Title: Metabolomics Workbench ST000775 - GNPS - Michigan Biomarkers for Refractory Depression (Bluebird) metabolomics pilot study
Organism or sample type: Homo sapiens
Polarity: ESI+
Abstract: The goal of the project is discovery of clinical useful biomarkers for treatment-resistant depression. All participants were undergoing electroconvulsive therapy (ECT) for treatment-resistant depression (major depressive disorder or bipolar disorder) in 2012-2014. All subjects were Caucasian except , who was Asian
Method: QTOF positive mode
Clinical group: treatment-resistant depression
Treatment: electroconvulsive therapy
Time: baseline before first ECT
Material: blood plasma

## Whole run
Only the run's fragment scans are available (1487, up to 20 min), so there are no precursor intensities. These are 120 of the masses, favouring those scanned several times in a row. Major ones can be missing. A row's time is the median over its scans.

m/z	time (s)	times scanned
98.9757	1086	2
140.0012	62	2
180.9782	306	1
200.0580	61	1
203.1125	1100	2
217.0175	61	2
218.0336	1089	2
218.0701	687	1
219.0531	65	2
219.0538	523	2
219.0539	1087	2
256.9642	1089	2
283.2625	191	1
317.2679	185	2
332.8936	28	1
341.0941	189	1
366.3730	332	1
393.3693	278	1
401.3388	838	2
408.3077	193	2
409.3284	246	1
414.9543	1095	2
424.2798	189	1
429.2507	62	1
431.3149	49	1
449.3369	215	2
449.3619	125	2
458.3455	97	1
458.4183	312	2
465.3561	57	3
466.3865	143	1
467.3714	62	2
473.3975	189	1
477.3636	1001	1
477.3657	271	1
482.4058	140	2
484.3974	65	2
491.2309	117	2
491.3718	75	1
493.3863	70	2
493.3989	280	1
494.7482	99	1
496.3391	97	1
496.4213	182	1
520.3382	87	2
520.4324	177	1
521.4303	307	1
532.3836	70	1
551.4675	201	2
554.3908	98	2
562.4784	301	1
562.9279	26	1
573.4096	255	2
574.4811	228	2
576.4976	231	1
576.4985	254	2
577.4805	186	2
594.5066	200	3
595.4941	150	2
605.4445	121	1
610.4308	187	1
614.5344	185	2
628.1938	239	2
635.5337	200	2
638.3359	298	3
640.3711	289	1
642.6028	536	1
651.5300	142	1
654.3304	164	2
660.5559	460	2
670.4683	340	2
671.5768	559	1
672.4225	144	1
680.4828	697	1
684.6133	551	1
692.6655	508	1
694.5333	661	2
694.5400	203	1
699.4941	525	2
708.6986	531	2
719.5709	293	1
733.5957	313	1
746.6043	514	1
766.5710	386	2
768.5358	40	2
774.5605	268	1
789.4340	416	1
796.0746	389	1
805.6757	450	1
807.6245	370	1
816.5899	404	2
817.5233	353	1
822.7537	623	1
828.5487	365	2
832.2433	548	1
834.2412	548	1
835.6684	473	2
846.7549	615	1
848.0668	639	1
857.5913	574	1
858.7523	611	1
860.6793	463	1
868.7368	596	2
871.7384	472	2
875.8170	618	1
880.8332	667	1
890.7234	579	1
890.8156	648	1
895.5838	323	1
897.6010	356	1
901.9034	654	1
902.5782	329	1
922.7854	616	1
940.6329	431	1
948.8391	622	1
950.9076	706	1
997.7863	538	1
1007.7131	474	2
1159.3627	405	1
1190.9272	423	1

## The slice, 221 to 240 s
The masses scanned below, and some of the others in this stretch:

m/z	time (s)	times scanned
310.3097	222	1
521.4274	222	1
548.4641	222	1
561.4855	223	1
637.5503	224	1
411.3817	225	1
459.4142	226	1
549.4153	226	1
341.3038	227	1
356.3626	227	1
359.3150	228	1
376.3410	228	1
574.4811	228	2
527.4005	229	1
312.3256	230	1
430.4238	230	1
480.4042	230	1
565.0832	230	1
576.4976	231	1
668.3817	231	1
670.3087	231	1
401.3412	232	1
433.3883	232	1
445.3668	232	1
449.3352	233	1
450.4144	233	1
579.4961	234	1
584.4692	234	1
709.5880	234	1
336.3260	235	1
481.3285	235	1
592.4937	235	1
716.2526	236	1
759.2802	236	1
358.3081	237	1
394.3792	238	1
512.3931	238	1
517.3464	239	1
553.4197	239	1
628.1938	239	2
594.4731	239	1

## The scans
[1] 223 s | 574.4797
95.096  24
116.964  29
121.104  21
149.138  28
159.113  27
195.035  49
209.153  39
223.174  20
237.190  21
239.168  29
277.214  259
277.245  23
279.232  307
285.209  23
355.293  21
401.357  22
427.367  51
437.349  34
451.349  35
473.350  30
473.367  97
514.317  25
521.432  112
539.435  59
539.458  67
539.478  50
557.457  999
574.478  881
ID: Neutral losses: NH3 to 557.457. Formula candidates: C34H65NNaO4+ 0.09.

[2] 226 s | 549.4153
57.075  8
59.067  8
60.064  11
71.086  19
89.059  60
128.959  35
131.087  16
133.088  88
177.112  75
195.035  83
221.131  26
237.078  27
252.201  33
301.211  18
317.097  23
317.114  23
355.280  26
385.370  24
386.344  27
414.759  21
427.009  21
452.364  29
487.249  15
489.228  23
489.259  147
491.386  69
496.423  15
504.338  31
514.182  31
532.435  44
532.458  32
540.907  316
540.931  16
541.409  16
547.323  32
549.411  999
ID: Small ions: 131.087 C10H11+, 89.059 C4H9O2+, 71.086 C5H11+. Often a marker: 89.059 (polyethylene glycol unit); isomers are possible.

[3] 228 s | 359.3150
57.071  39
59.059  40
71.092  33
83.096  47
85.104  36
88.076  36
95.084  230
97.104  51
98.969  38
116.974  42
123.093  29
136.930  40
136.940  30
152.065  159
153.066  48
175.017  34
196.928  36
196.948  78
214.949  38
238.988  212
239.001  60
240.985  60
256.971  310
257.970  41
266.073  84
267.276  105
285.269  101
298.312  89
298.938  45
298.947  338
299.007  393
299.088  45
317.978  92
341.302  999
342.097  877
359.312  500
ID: Best ion formula, uncertain: C21H43O4+.

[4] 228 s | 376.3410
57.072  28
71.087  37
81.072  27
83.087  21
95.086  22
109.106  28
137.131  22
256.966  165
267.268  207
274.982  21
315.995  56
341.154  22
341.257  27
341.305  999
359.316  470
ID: Likely formula C21H42O4 ([M+NH4]+, ion C21H46NO4+). Estimated probability 0.98.
Peak formulas, by exact mass:
  359.316 C21H43O4+ (NH3 lost)
  341.305 C21H41O3+ (H2O + NH3 lost)
  267.268 C18H35O+

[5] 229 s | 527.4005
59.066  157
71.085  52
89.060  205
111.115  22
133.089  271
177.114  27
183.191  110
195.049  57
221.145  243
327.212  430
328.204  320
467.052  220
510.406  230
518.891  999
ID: Small ions: 89.060 C4H9O2+, 71.085 C5H11+. Often a marker: 89.060 (polyethylene glycol unit); isomers are possible.

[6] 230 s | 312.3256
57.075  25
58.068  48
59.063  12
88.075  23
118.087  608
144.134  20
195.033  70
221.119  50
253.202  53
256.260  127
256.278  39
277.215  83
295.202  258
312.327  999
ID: Best ion formula, uncertain: C20H42NO+. This spectrum alone may not be enough to confirm it.

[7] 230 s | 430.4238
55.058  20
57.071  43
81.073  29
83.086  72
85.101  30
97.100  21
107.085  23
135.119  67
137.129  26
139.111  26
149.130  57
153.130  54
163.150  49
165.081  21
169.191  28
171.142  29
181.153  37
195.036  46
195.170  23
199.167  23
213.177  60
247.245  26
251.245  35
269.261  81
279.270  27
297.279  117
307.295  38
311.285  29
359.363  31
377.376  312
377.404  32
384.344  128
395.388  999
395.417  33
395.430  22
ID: Neutral losses: H2O + NH3 to 395.388. Small ions: 83.086 C6H11+.

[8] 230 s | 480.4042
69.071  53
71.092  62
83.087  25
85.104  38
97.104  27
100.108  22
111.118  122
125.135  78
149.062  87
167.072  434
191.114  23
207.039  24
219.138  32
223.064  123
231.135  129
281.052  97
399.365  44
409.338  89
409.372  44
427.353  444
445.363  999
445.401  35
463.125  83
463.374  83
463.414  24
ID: Small ions: 111.118 C8H15+, 69.071 C5H9+.

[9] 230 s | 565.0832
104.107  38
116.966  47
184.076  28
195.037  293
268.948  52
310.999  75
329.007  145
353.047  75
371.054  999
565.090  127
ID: Formula candidates: C16H27N2O16P2+ 0.22.

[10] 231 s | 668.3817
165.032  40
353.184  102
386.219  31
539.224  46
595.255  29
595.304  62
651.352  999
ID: Not annotated.

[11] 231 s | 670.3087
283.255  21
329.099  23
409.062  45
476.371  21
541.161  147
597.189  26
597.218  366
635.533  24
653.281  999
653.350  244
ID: Formula candidates: C36H43F3N3O6+ 0.11.

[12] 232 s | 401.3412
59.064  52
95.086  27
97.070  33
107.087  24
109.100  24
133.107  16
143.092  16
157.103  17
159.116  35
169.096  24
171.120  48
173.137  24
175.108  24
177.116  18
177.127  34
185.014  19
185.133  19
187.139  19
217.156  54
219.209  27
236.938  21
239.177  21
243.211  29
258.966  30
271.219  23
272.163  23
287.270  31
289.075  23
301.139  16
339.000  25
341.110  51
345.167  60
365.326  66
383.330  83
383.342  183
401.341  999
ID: Ion formula C27H45O2+; adduct and structure open.

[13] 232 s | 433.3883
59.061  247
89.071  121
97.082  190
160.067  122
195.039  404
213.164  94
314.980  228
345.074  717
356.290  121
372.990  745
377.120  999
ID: Best ion formula, uncertain: C25H53O5+. Another ion of the same compound would help confirm this.

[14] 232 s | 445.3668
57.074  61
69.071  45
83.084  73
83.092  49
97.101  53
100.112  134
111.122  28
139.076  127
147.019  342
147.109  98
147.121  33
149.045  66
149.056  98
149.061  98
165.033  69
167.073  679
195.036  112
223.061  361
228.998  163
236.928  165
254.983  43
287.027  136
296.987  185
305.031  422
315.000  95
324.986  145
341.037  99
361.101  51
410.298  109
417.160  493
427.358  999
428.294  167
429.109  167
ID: Best ion formula, uncertain: C29H49O3+.

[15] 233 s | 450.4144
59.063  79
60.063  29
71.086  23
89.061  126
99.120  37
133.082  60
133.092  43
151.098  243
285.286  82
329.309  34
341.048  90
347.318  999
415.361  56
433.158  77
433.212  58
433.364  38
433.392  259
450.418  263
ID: Likely formula C25H52O5 ([M+NH4]+, ion C25H56NO5+). This scan alone may not settle the call. Estimated probability 0.75.
Peak formulas, by exact mass:
  450.418 C25H56NO5+ (precursor)
  433.392 C25H53O5+ (NH3 lost)
  347.318 C20H43O4+ (C5H13NO lost)

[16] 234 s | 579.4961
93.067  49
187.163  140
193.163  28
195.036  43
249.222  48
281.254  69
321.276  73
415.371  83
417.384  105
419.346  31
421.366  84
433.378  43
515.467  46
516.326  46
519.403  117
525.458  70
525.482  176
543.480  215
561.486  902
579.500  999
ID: Best ion formula, uncertain: C36H67O5+. Estimated probability 0.66.
Peak formulas, by exact mass:
  579.500 C36H67O5+ (precursor)
  561.486 C36H65O4+ (H2O lost)
  543.480 C36H63O3+ (2 H2O lost)
  515.467 C31H63O5+ (C5H4 lost)
  421.366 C27H49O3+ (C9H18O2 lost)
  249.222 C17H29O+

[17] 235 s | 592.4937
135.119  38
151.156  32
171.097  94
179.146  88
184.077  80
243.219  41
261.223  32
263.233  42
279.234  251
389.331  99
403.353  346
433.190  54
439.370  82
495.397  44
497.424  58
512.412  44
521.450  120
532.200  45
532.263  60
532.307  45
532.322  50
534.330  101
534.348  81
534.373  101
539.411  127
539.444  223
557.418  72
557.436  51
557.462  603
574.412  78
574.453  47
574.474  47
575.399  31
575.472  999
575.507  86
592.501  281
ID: Best ion formula, uncertain: C36H66NO5+. Estimated probability 0.80.
Peak formulas, by exact mass:
  592.501 C36H66NO5+ (precursor)
  575.472 C36H63O5+ (NH3 lost)
  539.444 C36H59O3+ (2 H2O + NH3 lost)
  512.412 C33H54NO3+
  497.424 C30H57O5+ (C6H9N lost)
  279.234 C18H31O2+
  184.077 C12H10NO+

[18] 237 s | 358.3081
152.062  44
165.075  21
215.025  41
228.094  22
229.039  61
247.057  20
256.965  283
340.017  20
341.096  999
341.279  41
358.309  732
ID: Ion formula C22H41NNaO+; adduct and structure open. Another ion of the same compound would help confirm this. Much of the strong signal is not assigned to this ion.

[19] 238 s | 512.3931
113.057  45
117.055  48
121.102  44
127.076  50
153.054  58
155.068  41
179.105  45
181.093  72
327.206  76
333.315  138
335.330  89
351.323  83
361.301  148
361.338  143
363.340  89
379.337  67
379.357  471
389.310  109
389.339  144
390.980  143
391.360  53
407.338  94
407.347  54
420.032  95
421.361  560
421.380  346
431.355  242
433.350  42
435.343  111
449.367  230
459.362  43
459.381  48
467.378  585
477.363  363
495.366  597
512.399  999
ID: Small ions: 121.102 C9H13+, 117.055 C5H9O3+.

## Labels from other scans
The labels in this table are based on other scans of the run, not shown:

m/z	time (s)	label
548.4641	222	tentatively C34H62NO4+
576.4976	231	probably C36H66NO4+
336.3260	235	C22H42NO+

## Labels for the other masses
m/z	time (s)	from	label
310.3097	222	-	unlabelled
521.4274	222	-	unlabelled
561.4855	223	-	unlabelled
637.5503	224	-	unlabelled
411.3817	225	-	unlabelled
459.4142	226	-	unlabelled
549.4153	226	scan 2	unlabelled
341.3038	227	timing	probably [M+H-H2O]+ of the molecule that gives 376.3410 (C21H42O4)
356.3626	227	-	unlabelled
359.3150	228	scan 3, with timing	probably [M+H]+ of the molecule that gives 376.3410 (C21H42O4)
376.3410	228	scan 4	probably C21H42O4 [M+NH4]+
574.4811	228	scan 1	unlabelled
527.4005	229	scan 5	unlabelled
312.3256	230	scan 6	tentatively C20H42NO+
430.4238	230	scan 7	unlabelled
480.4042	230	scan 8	unlabelled
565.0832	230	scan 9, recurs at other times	unlabelled (perhaps background, or a peak's tail)
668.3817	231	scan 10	unlabelled
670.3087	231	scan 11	unlabelled
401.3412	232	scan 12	probably C27H45O2+
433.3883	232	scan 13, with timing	probably [M+H]+ of the molecule that gives 450.4144 (C25H52O5)
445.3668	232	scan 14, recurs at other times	tentatively C29H49O3+ (perhaps background, or a peak's tail)
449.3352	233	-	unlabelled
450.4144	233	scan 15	probably C25H52O5 [M+NH4]+
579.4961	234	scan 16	tentatively C36H67O5+
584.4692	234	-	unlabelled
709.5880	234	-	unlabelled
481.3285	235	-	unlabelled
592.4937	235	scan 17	tentatively C36H66NO5+
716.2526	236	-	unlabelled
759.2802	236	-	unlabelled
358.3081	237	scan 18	probably C22H41NNaO+ (the spectrum may be mixed)
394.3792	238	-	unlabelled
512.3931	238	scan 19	unlabelled
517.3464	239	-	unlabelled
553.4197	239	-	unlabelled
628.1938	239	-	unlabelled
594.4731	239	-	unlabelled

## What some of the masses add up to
- At 228 s, 3 masses probably come from one molecule, C21H42O4: 376.3410 [M+NH4]+, 359.3150 [M+H]+ and 341.3038 [M+H-H2O]+.
- At 233 s, 2 masses probably come from one molecule, C25H52O5: 450.4144 [M+NH4]+ and 433.3883 [M+H]+.